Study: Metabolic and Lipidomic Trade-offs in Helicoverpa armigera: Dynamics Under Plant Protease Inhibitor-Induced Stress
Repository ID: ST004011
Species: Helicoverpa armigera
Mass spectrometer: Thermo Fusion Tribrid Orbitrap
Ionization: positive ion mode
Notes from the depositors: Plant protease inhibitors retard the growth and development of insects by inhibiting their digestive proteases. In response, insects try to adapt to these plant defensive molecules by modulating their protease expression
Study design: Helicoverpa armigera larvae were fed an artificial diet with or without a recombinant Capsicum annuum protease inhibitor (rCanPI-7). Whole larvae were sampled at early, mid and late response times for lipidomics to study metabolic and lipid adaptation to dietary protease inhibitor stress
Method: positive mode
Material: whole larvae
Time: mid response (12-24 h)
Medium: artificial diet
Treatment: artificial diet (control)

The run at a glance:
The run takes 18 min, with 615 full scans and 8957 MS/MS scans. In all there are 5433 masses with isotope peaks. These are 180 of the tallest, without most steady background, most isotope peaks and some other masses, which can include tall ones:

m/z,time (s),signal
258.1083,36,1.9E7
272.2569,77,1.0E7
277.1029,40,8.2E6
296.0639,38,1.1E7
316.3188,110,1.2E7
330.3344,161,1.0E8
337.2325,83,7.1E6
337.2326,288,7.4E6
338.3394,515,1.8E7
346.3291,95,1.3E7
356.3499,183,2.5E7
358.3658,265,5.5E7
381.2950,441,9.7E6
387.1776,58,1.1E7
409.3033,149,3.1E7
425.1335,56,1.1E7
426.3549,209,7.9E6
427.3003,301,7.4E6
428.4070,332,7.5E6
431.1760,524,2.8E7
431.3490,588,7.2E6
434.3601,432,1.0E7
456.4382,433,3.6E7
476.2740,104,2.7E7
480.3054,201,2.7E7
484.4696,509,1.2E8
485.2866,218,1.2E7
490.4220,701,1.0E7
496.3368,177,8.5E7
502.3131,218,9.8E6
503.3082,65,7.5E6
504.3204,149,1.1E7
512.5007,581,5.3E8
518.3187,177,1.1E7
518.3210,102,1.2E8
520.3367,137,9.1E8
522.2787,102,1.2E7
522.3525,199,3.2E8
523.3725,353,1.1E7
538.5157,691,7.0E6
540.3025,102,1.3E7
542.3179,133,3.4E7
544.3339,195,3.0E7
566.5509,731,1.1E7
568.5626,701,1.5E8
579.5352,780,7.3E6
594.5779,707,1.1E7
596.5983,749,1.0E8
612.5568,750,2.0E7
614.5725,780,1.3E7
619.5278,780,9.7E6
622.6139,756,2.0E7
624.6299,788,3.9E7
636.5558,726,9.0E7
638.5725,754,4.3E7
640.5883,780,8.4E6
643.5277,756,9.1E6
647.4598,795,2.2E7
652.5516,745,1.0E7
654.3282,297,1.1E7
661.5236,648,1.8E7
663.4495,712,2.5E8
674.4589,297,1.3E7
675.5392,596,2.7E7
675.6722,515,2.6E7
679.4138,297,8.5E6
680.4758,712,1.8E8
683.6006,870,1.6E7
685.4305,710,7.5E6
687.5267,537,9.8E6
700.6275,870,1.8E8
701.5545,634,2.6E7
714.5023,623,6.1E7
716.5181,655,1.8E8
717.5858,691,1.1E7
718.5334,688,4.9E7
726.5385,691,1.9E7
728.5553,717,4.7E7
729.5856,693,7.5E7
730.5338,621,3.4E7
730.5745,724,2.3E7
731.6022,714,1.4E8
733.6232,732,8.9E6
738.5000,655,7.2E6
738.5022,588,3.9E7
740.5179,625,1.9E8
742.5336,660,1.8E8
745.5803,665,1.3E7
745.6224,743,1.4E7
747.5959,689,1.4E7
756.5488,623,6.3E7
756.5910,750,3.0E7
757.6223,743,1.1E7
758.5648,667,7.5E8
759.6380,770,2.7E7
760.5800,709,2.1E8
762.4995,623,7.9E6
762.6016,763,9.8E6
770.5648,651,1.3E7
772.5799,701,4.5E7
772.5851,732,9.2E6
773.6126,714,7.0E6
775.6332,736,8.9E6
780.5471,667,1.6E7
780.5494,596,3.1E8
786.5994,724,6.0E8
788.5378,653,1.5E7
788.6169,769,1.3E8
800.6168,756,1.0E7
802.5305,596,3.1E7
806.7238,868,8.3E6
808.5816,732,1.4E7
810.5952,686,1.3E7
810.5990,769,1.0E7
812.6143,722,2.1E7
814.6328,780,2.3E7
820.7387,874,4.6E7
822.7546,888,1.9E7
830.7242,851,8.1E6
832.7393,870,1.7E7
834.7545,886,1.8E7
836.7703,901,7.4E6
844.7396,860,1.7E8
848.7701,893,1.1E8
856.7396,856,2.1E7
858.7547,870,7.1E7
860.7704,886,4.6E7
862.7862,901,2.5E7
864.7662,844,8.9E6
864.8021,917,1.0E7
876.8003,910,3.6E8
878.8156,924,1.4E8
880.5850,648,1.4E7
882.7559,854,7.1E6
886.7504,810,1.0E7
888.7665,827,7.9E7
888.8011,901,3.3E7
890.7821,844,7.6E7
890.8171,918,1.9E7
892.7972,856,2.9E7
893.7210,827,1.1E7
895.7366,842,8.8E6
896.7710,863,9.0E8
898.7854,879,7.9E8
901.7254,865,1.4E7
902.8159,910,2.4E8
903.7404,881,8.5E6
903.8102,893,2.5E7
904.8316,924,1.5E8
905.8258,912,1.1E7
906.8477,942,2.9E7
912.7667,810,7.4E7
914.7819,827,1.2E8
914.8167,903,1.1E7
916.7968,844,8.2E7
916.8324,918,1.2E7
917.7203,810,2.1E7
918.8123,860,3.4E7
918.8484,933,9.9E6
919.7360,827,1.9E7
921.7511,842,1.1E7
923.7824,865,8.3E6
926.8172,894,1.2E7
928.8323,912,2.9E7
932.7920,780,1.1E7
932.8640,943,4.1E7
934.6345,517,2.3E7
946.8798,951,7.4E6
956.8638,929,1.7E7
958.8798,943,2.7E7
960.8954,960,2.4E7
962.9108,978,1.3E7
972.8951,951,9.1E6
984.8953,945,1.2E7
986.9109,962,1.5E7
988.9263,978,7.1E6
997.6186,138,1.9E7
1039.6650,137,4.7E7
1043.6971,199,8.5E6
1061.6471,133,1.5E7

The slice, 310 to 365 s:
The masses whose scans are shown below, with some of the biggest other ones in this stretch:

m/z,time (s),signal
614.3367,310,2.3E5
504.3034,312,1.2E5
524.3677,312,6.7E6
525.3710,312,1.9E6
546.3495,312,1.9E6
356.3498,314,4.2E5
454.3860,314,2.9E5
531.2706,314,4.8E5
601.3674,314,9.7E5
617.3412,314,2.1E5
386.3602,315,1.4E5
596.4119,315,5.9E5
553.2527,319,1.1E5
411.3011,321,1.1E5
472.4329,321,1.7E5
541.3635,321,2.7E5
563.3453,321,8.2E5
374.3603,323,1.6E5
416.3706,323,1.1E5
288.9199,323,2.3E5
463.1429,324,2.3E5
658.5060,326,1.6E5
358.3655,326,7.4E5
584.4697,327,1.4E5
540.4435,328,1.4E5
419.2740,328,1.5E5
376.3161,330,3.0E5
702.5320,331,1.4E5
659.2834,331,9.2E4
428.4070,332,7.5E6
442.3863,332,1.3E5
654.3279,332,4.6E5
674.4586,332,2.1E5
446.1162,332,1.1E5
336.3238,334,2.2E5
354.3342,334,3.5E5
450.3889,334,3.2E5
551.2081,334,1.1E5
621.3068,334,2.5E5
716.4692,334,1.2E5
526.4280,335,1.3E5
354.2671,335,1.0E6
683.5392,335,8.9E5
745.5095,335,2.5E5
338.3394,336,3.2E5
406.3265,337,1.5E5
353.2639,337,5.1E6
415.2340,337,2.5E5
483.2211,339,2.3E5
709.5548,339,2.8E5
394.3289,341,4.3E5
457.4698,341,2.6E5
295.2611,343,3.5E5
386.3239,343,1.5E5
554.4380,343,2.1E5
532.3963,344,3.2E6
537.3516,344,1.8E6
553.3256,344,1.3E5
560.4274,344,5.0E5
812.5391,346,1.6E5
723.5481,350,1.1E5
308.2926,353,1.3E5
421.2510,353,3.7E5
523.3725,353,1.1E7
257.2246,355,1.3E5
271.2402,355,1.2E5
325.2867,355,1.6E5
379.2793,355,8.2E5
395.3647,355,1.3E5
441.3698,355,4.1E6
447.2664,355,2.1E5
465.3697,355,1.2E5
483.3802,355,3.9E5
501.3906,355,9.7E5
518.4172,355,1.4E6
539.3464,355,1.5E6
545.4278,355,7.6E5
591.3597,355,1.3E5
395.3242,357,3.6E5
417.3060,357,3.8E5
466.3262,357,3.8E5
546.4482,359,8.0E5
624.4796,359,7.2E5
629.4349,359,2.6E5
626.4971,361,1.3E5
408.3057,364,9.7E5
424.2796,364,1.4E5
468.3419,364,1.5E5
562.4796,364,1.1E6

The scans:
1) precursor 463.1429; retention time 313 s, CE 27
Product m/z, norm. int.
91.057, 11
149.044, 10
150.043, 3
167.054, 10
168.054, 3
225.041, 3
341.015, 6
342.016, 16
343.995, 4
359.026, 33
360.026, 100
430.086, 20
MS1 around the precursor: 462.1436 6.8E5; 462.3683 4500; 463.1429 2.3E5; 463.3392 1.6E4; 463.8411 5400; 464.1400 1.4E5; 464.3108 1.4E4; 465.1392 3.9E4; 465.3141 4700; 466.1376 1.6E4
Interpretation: Likely siloxane background ion. A better scan would help confirm this.

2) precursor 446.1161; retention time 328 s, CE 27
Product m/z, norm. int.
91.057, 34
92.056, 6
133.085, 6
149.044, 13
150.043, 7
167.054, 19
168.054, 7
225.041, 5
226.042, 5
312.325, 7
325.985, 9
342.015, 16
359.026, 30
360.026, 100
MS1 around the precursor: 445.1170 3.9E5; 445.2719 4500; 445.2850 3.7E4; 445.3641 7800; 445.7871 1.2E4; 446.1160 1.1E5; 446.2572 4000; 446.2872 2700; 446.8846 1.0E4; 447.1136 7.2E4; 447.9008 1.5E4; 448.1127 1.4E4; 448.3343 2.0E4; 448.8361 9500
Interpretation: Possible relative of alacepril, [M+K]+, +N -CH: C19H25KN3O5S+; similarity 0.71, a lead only.

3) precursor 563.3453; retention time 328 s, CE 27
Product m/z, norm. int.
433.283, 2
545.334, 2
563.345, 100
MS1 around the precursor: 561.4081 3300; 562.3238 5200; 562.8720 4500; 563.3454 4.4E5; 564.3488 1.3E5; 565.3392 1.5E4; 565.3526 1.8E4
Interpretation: Ion C29H52N2NaO5S+, likely [M+Na]+ of C29H52N2O5S; structure open. Class: Fatty Acyls. Another ion of the same compound would help confirm this.
Annotated peaks:
- m/z 545.334 C29H50N2NaO4S+ loss of H2O
- m/z 563.345 C29H52N2NaO5S+ precursor

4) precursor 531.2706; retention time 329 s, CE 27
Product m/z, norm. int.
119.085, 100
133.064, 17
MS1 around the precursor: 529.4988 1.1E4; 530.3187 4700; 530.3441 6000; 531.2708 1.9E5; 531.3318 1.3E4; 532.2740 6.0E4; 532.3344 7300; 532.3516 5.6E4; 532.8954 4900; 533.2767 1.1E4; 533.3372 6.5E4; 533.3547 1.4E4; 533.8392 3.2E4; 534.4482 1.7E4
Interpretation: Tentative formulas, best first: C26H44O9P+ 0.25; C33H39O6+ 0.09.

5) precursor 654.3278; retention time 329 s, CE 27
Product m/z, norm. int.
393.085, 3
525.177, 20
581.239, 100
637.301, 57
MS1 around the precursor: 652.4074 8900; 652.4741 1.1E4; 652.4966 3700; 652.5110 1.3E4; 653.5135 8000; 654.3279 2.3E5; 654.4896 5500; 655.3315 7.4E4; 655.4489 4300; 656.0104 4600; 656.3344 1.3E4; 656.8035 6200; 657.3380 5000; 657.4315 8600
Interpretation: Best ion formula, uncertain: C33H54NO8P2+.
Annotated peaks:
- m/z 525.177 C25H35O8P2+
- m/z 581.239 C29H43O8P2+ loss of C4H11N
- m/z 637.301 C33H51O8P2+ loss of NH3
Chance of each structure for C33H50O8P2 [M+NH4]+:
- CC(C)(C)c1ccc(OP2(=O)OCC3(CO2)COP(=O)(Oc2ccc(C(C)(C)C)cc2C(C)(C)C)OC3)c(C(C)(C)C)c1 0.33
- not listed 0.67

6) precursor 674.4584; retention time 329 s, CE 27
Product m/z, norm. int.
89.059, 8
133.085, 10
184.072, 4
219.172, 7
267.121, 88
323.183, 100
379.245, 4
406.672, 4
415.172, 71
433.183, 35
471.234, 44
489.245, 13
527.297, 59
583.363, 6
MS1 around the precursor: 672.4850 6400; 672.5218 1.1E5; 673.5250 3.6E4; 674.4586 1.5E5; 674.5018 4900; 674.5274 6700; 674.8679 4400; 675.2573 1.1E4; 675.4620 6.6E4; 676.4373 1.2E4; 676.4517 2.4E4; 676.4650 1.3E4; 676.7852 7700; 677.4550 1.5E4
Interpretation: Likely CC(C)(C)c1cc(CCC(=O)OCC(CO)(CO)COC(=O)CCc2cc(C(C)(C)C)c(O)c(C(C)(C)C)c2)cc(C(C)(C)C)c1O (C39H60O8, [M+NH4]+). Class: Benzene and substituted derivatives.
Annotated peaks:
- m/z 219.172 C15H23O+
- m/z 267.121 C14H19O5+
- m/z 323.183 C18H27O5+
- m/z 379.245 C22H35O5+
- m/z 433.183 C23H29O8+
- m/z 489.245 C27H37O8+
Chance of each structure for C39H60O8 [M+NH4]+:
- CC(C)(C)c1cc(CCC(=O)OCC(CO)(CO)COC(=O)CCc2cc(C(C)(C)C)c(O)c(C(C)(C)C)c2)cc(C(C)(C)C)c1O 0.74
- not listed 0.26

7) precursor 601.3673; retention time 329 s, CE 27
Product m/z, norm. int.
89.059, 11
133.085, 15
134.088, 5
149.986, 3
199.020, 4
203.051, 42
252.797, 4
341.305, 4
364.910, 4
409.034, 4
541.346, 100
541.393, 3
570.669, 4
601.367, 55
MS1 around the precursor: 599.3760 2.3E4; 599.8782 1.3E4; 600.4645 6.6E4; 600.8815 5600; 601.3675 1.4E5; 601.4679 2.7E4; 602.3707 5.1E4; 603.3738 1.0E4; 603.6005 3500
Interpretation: Ion C33H54NaO8+, likely [M+Na]+ of C33H54O8; structure open.
Annotated peaks:
- m/z 203.051 C6H12NaO6+
- m/z 541.346 C31H50NaO6+ loss of C2H4O2
- m/z 601.367 C33H54NaO8+ precursor

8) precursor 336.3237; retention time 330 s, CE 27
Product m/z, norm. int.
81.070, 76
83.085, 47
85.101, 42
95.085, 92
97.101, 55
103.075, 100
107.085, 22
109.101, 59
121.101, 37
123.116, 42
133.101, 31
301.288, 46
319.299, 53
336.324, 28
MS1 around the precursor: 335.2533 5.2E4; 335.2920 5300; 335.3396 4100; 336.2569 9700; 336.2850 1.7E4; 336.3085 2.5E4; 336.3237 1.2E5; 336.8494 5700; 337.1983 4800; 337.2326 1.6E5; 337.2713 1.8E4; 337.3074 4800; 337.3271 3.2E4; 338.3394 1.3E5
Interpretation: Composition C22H42NO+; not identified further.
Annotated peaks:
- m/z 81.070 C6H9+
- m/z 83.085 C6H11+
- m/z 85.101 C6H13+
- m/z 95.085 C7H11+
- m/z 97.101 C7H13+
- m/z 107.085 C8H11+
- m/z 109.101 C8H13+
- m/z 121.101 C9H13+
- m/z 123.116 C9H15+
- m/z 133.101 C10H13+
- m/z 301.288 C22H37+ loss of H2O + NH3
- m/z 319.299 C22H39O+ loss of NH3
- m/z 336.324 C22H42NO+ precursor

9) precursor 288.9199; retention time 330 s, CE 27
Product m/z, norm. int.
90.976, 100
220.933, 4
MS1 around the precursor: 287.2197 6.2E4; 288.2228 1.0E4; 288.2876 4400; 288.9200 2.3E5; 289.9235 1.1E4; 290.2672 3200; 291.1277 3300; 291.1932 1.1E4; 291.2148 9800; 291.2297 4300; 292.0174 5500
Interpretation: Likely inorganic or metal-containing ion.

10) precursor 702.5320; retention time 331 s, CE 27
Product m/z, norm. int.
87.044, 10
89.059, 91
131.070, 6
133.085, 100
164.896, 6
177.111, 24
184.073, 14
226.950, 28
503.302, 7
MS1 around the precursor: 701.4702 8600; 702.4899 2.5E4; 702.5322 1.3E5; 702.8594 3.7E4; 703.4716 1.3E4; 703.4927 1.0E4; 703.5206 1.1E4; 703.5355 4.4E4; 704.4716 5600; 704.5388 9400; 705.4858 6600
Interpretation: Tentatively CCCCCCCCCCCCCOCCOCCOCCOCCOCCOCCOCCOCCOCCOCCOCCO or a related isomer (C35H72O12, [M+NH4]+). Class: Organooxygen compounds.
Annotated peaks:
- m/z 87.044 C4H7O2+
- m/z 89.059 C4H9O2+
- m/z 131.070 C6H11O3+
- m/z 133.085 C6H13O3+
- m/z 177.111 C8H17O4+
- m/z 503.302 C22H47O12+
Chance of each structure for C35H72O12 [M+NH4]+:
- CCCCCCCCCCCCCOCCOCCOCCOCCOCCOCCOCCOCCOCCOCCOCCO 0.35
- not listed 0.65

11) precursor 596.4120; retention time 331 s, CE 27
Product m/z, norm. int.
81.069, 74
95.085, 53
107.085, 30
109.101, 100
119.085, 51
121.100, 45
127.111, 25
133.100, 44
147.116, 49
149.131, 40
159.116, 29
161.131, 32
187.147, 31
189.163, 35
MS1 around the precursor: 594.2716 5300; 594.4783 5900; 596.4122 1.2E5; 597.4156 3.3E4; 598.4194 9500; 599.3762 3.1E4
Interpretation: Elutes with scan 7, and together they fit one molecule, C33H54O8, as [M+Na]+ there and [M+NH4]+ here. So this ion is probably C33H58NO8+.
Annotated peaks:
- m/z 81.069 C6H9+
- m/z 95.085 C7H11+
- m/z 107.085 C8H11+
- m/z 109.101 C8H13+
- m/z 119.085 C9H11+
- m/z 121.100 C9H13+
- m/z 127.111 C8H15O+
- m/z 133.100 C10H13+
- m/z 147.116 C11H15+
- m/z 149.131 C11H17+
- m/z 159.116 C12H15+
- m/z 161.131 C12H17+
- m/z 187.147 C14H19+
- m/z 189.163 C14H21+

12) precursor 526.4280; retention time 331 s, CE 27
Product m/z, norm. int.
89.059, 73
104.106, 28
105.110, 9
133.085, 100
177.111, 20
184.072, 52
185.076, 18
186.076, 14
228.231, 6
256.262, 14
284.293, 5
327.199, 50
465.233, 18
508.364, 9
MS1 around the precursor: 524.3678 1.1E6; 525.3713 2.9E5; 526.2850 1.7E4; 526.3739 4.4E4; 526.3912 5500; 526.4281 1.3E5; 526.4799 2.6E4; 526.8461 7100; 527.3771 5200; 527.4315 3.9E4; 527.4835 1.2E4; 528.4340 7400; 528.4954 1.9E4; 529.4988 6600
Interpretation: Low-mass fragments fit 104.106 C5H14NO+, 89.059 C4H9O2+.

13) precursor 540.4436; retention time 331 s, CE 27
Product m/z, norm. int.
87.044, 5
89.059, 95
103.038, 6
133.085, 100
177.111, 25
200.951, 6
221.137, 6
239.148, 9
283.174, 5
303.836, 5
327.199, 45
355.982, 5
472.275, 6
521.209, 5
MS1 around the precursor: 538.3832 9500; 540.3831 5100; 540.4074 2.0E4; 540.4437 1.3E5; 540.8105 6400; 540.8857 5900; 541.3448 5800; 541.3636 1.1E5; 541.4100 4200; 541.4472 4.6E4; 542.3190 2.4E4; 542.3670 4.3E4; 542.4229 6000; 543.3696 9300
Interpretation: Tentatively CCCCCCCCCCCCCCOCCOCCOCCOCCOCCOCCOCCO or a related isomer (C28H58O8, [M+NH4]+). Class: Organooxygen compounds.
Annotated peaks:
- m/z 87.044 C4H7O2+
- m/z 103.038 C4H7O3+
- m/z 239.148 C10H23O6+
- m/z 283.174 C12H27O7+
- m/z 327.199 C14H31O8+

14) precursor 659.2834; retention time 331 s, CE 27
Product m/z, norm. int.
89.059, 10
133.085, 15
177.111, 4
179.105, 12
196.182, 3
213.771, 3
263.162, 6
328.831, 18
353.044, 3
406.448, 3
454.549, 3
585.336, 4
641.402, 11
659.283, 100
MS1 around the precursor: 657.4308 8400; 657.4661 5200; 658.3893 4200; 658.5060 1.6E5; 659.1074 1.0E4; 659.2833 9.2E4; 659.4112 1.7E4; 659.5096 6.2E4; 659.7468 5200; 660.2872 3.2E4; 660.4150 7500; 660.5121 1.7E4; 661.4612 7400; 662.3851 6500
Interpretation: Best ion formula, uncertain: C33H50NaO8P2+. Another ion of the same compound would help confirm this. The spectrum may be mixed.

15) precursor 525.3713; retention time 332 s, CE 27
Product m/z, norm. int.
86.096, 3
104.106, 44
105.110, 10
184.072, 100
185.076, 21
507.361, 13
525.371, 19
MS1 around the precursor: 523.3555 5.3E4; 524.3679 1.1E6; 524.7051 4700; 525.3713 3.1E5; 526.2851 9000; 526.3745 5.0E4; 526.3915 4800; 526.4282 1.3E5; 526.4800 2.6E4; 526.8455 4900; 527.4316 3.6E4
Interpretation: Composition C26H55NO7P+; not identified further. Class: Glycerophospholipids. What was isolated is the M+1 isotope of that ion.

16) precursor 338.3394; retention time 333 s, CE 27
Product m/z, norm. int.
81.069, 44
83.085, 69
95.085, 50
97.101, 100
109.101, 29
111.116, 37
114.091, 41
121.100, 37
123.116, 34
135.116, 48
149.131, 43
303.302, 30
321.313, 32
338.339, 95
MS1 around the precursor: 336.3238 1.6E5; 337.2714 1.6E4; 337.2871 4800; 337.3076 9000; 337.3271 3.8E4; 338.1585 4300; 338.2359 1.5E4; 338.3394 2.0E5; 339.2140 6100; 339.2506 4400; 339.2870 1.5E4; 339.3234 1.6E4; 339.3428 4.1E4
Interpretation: Ion C22H44NO+, likely [M+H]+ of C22H43NO; structure open. Class: Fatty Acyls.
Annotated peaks:
- m/z 81.069 C6H9+
- m/z 83.085 C6H11+
- m/z 95.085 C7H11+
- m/z 97.101 C7H13+
- m/z 109.101 C8H13+
- m/z 111.116 C8H15+
- m/z 114.091 C6H12NO+
- m/z 121.100 C9H13+
- m/z 123.116 C9H15+
- m/z 135.116 C10H15+
- m/z 149.131 C11H17+
- m/z 303.302 C22H39+ loss of H2O + NH3
- m/z 321.313 C22H41O+ loss of NH3
- m/z 338.339 C22H44NO+ precursor

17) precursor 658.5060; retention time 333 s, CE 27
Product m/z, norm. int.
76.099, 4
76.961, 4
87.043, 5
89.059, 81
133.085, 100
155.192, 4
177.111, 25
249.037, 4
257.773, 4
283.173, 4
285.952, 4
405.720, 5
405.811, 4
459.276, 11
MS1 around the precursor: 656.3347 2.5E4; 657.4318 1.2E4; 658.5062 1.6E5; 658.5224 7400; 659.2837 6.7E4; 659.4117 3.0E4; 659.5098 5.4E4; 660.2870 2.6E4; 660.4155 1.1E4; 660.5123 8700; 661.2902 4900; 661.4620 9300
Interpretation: Ion C33H72NO11+, likely [M+NH4]+ of C33H68O11; structure open. Class: Organooxygen compounds.
Annotated peaks:
- m/z 87.043 C4H7O2+
- m/z 89.059 C4H9O2+
- m/z 133.085 C6H13O3+
- m/z 177.111 C8H17O4+
- m/z 283.173 C12H27O7+
- m/z 459.276 C20H43O11+
Chance of each structure for C33H68O11 [M+NH4]+:
- C13-Alcohol-10-ethoxylate, CCCCCCCCCCCCCOCCOCCOCCOCCOCCOCCOCCOCCOCCOCCO 0.23
- CCCCCCCCCCCC(C)OCCOCCOCCOCCOCCOCCOCCOCCOCCOCCO 0.20
- CC(C)CCCCCCCCCCOCCOCCOCCOCCOCCOCCOCCOCCOCCOCCO 0.05
- not listed 0.52

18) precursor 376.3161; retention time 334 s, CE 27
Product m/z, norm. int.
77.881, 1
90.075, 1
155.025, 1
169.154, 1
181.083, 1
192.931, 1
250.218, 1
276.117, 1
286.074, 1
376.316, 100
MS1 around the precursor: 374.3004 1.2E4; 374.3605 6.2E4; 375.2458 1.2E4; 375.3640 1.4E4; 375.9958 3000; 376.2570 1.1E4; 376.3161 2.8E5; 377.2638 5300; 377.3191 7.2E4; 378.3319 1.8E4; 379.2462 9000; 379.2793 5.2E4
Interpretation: Best ion formula, uncertain: C22H43NNaO2+. Another ion of the same compound would help confirm this.

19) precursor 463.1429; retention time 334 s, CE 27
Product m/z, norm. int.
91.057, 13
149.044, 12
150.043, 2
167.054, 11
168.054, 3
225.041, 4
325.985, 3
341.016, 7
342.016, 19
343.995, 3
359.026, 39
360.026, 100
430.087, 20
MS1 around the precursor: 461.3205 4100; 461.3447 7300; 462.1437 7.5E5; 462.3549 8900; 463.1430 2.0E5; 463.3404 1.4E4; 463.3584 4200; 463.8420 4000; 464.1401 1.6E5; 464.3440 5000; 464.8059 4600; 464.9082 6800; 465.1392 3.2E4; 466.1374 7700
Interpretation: Likely siloxane background ion. A better scan would help confirm this.

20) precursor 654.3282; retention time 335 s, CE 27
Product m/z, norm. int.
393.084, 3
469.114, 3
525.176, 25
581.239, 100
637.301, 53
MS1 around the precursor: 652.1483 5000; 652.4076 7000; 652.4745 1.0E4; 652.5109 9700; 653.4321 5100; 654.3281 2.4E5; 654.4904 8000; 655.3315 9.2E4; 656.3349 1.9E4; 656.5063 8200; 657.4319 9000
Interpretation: Best ion formula, uncertain: C33H54NO8P2+.
Annotated peaks:
- m/z 525.176 C25H35O8P2+
- m/z 581.239 C29H43O8P2+ loss of C4H11N
- m/z 637.301 C33H51O8P2+ loss of NH3
Chance of each structure for C33H50O8P2 [M+NH4]+:
- CC(C)(C)c1ccc(OP2(=O)OCC3(CO2)COP(=O)(Oc2ccc(C(C)(C)C)cc2C(C)(C)C)OC3)c(C(C)(C)C)c1 0.33
- not listed 0.67

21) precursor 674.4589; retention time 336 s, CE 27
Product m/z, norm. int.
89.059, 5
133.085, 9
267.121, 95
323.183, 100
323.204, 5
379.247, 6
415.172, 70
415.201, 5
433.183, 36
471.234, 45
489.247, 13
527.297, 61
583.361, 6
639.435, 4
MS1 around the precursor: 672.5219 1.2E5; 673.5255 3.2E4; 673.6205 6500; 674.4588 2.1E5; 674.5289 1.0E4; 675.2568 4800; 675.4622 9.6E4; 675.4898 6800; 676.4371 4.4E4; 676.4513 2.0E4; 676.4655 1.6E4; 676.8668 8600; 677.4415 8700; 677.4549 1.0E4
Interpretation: Likely CC(C)(C)c1cc(CCC(=O)OCC(CO)(CO)COC(=O)CCc2cc(C(C)(C)C)c(O)c(C(C)(C)C)c2)cc(C(C)(C)C)c1O (C39H60O8, [M+NH4]+). Class: Benzene and substituted derivatives.
Annotated peaks:
- m/z 267.121 C14H19O5+
- m/z 323.183 C18H27O5+
- m/z 323.204 C15H31O7+
- m/z 379.247 C22H35O5+
- m/z 433.183 C23H29O8+
- m/z 489.247 C27H37O8+
Chance of each structure for C39H60O8 [M+NH4]+:
- CC(C)(C)c1cc(CCC(=O)OCC(CO)(CO)COC(=O)CCc2cc(C(C)(C)C)c(O)c(C(C)(C)C)c2)cc(C(C)(C)C)c1O 0.75
- not listed 0.25

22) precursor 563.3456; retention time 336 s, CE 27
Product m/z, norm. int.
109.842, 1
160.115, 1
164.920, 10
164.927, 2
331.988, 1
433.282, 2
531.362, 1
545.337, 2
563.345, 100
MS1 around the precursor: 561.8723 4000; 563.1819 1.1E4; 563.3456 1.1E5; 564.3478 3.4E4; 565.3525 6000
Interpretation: Composition C29H52N2NaO5S+; not identified further. Another ion of the same compound would help confirm this.

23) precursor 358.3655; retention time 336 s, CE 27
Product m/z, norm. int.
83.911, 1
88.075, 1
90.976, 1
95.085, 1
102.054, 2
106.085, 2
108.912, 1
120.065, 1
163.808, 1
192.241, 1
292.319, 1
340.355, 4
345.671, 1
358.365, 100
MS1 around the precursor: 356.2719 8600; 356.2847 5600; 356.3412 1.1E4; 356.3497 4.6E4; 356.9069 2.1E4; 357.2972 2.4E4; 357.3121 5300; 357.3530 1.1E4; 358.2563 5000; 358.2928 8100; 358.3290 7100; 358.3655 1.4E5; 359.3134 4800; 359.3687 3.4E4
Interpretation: Composition C22H48NO2+; not identified further. A better scan would help confirm this.

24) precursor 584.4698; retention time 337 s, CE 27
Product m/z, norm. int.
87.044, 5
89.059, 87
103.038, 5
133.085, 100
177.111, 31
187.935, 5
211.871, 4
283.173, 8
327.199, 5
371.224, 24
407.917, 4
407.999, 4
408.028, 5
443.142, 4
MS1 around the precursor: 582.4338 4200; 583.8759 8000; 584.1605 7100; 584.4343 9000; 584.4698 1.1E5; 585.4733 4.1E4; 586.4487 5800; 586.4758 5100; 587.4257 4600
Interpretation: Tentatively CCCCCCCCCCCCCCOCCOCCOCCOCCOCCOCCOCCOCCO or a related isomer (C30H62O9, [M+NH4]+). Class: Organooxygen compounds.
Annotated peaks:
- m/z 87.044 C4H7O2+
- m/z 89.059 C4H9O2+
- m/z 103.038 C4H7O3+
- m/z 133.085 C6H13O3+
- m/z 177.111 C8H17O4+
- m/z 283.173 C12H27O7+
- m/z 327.199 C14H31O8+
- m/z 371.224 C16H35O9+
Chance of each structure for C30H62O9 [M+NH4]+:
- CCCCCCCCCCCCCCOCCOCCOCCOCCOCCOCCOCCOCCO 0.36
- not listed 0.64

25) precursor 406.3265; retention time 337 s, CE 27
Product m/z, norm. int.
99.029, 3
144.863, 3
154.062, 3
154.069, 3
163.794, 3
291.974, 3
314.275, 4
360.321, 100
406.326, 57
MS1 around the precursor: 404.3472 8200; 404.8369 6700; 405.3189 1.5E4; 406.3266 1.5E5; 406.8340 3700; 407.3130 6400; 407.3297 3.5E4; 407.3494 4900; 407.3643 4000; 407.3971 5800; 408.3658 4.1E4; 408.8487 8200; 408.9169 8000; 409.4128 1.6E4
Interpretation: Composition C23H45NNaO3+; not identified further. A better scan would help confirm this.
Annotated peaks:
- m/z 360.321 C22H43NNaO+ loss of CH2O2
- m/z 406.326 C23H45NNaO3+ precursor
Chance of each structure for C23H45NO3 [M+Na]+:
- Serinolamide A, CCCCCCCCCCCCCC=CCCC(=O)N(C)C(CO)COC 0.21
- not listed 0.79

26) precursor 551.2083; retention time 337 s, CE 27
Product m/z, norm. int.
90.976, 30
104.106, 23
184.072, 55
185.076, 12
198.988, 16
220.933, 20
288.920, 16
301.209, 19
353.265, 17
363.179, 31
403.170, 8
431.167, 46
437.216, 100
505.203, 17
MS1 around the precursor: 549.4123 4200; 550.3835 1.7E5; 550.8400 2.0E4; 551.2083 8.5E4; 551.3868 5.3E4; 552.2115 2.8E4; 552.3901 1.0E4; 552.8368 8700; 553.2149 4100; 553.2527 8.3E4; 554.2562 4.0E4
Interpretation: Mass differences fit CH2O2 to 505.203. Low-mass fragments fit 104.106 C5H14NO+.

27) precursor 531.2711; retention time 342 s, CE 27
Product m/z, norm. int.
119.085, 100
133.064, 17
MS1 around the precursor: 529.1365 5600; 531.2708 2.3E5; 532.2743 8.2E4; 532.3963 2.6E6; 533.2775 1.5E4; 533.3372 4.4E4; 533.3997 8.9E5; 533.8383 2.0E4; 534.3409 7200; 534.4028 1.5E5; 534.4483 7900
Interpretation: Tentative formulas, best first: C26H44O9P+ 0.33; C33H39O6+ 0.14.

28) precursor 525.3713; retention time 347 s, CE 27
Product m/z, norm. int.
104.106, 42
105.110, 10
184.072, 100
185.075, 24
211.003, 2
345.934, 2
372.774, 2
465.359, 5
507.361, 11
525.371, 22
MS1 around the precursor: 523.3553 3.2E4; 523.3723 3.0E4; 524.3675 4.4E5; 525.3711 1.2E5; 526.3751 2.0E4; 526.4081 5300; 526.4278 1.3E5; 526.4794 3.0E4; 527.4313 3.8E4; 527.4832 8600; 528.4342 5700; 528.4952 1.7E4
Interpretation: Composition C26H55NO7P+; not identified further. Class: Glycerophospholipids. What was isolated is the M+1 isotope of that ion.

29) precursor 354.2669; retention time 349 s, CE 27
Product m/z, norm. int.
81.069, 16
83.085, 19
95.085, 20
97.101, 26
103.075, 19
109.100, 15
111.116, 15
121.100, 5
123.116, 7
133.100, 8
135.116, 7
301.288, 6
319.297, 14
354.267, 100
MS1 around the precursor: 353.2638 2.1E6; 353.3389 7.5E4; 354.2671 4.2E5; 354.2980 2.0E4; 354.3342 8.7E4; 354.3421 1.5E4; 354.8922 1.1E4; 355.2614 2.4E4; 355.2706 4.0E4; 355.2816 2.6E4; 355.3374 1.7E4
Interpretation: Best ion formula, uncertain: C19H38NaO4+. What was isolated is the M+1 isotope of that ion.

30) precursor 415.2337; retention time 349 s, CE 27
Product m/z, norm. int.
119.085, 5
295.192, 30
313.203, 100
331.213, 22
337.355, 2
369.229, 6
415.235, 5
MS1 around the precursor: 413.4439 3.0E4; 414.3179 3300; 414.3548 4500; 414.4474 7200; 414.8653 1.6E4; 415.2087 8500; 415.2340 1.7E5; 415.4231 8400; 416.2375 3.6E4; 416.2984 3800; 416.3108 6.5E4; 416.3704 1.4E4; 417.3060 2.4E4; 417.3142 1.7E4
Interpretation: Tentative formulas, best first: C22H31N4O4+ 0.30; C20H36N2O5P+ 0.15.

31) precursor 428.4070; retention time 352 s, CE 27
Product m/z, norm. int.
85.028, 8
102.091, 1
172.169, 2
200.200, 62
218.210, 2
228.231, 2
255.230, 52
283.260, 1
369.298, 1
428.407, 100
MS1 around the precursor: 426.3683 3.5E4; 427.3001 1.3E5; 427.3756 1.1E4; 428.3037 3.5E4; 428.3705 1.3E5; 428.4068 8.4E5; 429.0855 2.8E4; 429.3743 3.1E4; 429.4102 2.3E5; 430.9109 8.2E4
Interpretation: Best ion formula, uncertain: C26H54NO3+.
Annotated peaks:
- m/z 85.028 C4H5O2+
- m/z 200.200 C12H26NO+
- m/z 255.230 C16H31O2+
- m/z 428.407 C26H54NO3+ precursor

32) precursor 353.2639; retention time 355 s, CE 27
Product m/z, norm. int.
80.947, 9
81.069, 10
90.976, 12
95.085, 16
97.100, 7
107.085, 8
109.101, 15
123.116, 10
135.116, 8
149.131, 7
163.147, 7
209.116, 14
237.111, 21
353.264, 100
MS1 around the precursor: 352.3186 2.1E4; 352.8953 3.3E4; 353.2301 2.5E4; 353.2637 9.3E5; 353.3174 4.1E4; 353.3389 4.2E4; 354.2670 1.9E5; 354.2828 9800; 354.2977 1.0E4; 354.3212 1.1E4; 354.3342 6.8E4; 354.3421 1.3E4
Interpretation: Best ion formula, uncertain: C19H38NaO4+. A better scan would help confirm this.
Annotated peaks:
- m/z 81.069 C6H9+
- m/z 95.085 C7H11+
- m/z 97.100 C7H13+
- m/z 107.085 C8H11+
- m/z 109.101 C8H13+
- m/z 123.116 C9H15+
- m/z 135.116 C10H15+
- m/z 209.116 C10H18NaO3+
- m/z 353.264 C19H38NaO4+ precursor

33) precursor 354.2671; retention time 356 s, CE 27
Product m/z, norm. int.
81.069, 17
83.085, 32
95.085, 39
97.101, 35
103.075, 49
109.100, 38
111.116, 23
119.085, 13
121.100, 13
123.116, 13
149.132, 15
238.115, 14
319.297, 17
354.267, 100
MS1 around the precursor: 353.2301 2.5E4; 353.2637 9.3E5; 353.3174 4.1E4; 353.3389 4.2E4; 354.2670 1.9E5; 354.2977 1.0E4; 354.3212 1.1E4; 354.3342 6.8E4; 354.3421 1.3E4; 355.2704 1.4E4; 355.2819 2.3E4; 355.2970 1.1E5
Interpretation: Best ion formula, uncertain: C19H38NaO4+. What was isolated is the M+1 isotope of that ion.

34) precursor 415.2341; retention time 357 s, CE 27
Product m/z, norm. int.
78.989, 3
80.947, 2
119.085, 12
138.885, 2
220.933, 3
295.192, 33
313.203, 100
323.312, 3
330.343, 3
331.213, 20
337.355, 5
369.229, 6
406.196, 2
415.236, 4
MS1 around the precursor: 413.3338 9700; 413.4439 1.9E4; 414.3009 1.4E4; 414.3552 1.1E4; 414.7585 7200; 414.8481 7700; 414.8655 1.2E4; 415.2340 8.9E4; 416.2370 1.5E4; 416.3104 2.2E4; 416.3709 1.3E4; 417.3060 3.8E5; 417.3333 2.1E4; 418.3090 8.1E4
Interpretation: Tentative formulas, best first: C22H31N4O4+ 0.31.

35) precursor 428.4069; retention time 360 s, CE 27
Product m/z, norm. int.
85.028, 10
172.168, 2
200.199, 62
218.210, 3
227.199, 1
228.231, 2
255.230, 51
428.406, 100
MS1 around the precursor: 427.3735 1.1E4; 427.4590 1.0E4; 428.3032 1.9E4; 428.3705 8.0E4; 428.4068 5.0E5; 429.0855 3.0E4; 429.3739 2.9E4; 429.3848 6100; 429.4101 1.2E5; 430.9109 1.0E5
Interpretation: Best ion formula, uncertain: C26H54NO3+.
Annotated peaks:
- m/z 85.028 C4H5O2+
- m/z 200.199 C12H26NO+
- m/z 218.210 C12H28NO2+
- m/z 255.230 C16H31O2+
- m/z 428.406 C26H54NO3+ precursor

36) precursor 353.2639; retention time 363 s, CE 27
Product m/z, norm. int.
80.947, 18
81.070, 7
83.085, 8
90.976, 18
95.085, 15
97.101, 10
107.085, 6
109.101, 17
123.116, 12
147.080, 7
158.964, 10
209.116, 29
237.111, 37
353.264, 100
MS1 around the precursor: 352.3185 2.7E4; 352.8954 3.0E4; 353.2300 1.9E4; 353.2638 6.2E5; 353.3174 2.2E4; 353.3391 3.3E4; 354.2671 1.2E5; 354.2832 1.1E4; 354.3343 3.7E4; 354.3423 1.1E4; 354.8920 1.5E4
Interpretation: Best ion formula, uncertain: C19H38NaO4+. A better scan would help confirm this.
Annotated peaks:
- m/z 81.070 C6H9+
- m/z 83.085 C6H11+
- m/z 95.085 C7H11+
- m/z 97.101 C7H13+
- m/z 107.085 C8H11+
- m/z 109.101 C8H13+
- m/z 123.116 C9H15+
- m/z 209.116 C10H18NaO3+
- m/z 353.264 C19H38NaO4+ precursor

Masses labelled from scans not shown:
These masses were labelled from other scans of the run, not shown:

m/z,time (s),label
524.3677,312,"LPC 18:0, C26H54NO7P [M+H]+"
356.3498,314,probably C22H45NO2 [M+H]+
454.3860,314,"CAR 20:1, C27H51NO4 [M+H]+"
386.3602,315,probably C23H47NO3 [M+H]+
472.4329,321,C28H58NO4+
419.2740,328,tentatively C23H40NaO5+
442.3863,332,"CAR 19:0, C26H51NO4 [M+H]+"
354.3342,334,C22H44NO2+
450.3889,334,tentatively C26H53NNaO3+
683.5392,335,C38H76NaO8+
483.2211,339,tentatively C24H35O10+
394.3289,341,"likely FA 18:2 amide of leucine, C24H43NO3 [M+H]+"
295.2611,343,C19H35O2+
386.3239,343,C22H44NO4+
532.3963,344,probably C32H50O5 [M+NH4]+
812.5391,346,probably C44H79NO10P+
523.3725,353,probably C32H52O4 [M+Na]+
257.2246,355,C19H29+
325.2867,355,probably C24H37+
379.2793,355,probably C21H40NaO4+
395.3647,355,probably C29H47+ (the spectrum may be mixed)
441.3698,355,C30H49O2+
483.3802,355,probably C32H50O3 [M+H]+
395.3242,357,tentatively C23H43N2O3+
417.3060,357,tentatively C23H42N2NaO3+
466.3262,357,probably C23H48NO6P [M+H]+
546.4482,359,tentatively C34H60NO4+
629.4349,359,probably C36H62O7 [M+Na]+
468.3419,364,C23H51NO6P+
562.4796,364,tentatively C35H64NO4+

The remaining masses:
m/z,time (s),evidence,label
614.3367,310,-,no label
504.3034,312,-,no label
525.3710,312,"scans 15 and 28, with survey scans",probably an isotope peak of 524.3677
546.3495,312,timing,probably [M+Na]+ of the molecule that gives 524.3677 (LPC 18:0)
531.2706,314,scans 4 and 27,no label
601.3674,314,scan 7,probably C33H54O8 [M+Na]+
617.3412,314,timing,probably [M+K]+ of the molecule that gives 601.3674 (C33H54O8)
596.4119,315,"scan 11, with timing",probably [M+NH4]+ of the molecule that gives 601.3674 (C33H54O8)
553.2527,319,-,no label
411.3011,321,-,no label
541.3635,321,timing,probably [M+H]+ of the molecule that gives 563.3453 (C29H52N2O5S)
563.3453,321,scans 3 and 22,probably C29H52N2O5S [M+Na]+
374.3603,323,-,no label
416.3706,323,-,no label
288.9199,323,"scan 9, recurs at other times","probably an inorganic or metal-containing ion (perhaps background, or a peak's tail)"
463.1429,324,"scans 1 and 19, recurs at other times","probably a siloxane background ion (perhaps background, or a peak's tail)"
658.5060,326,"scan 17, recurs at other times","probably C33H68O11 [M+NH4]+ (perhaps background, or a peak's tail)"
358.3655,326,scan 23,probably C22H48NO2+
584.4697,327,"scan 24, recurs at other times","tentatively CCCCCCCCCCCCCCOCCOCCOCCOCCOCCOCCOCCOCCO or an isomer, C30H62O9 [M+NH4]+, usually a lab contaminant (perhaps background, or a peak's tail)"
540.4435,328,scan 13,"tentatively CCCCCCCCCCCCCCOCCOCCOCCOCCOCCOCCOCCO or an isomer, C28H58O8 [M+NH4]+, usually a lab contaminant"
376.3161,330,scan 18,tentatively C22H43NNaO2+
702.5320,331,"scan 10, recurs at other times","tentatively CCCCCCCCCCCCCOCCOCCOCCOCCOCCOCCOCCOCCOCCOCCOCCO or an isomer, C35H72O12 [M+NH4]+, usually a lab contaminant (perhaps background, or a peak's tail)"
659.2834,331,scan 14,tentatively C33H50NaO8P2+ (the spectrum may be mixed)
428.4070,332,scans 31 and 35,tentatively C26H54NO3+
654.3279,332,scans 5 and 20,tentatively C33H54NO8P2+
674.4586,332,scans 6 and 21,"likely CC(C)(C)c1cc(CCC(=O)OCC(CO)(CO)COC(=O)CCc2cc(C(C)(C)C)c(O)c(C(C)(C)C)c2)cc(C(C)(C)C)c1O, C39H60O8 [M+NH4]+, usually a lab contaminant"
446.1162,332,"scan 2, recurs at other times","no label (perhaps background, or a peak's tail)"
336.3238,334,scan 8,C22H42NO+
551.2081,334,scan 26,no label
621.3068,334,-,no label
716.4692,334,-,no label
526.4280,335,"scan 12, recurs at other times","no label (perhaps background, or a peak's tail)"
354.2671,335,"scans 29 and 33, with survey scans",probably an isotope peak of 353.2639
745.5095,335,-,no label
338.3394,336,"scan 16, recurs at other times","probably C22H43NO [M+H]+ (perhaps background, or a peak's tail)"
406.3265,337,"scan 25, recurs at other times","probably C23H45NNaO3+ (perhaps background, or a peak's tail)"
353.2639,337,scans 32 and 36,tentatively C19H38NaO4+
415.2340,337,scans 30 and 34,no label
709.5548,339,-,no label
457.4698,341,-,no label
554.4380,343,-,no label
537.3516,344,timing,probably [M+Na]+ of the molecule that gives 532.3963 (C32H50O5)
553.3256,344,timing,probably [M+K]+ of the molecule that gives 532.3963 (C32H50O5)
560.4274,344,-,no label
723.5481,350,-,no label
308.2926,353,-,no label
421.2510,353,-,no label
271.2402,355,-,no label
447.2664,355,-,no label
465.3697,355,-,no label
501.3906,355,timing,probably [M+H]+ of the molecule that gives 523.3725 (C32H52O4)
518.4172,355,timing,probably [M+NH4]+ of the molecule that gives 523.3725 (C32H52O4)
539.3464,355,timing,probably [M+K]+ of the molecule that gives 523.3725 (C32H52O4)
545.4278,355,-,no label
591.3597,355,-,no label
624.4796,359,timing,probably [M+NH4]+ of the molecule that gives 629.4349 (C36H62O7)
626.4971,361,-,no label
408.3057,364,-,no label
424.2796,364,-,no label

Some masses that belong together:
- At 312 s, 2 masses probably come from one molecule, LPC 18:0 (C26H54NO7P): 524.3677 [M+H]+ and 546.3495 [M+Na]+.
- At 314 s, 3 masses probably come from one molecule, C33H54O8: 601.3674 [M+Na]+, 596.4119 [M+NH4]+ and 617.3412 [M+K]+.
- At 321 s, 2 masses probably come from one molecule, C29H52N2O5S: 563.3453 [M+Na]+ and 541.3635 [M+H]+.
- At 344 s, 3 masses probably come from one molecule, C32H50O5: 532.3963 [M+NH4]+, 537.3516 [M+Na]+ and 553.3256 [M+K]+.
- At 353 s, 4 masses probably come from one molecule, C32H52O4: 523.3725 [M+Na]+, 501.3906 [M+H]+, 518.4172 [M+NH4]+ and 539.3464 [M+K]+.
- At 359 s, 2 masses probably come from one molecule, C36H62O7: 629.4349 [M+Na]+ and 624.4796 [M+NH4]+.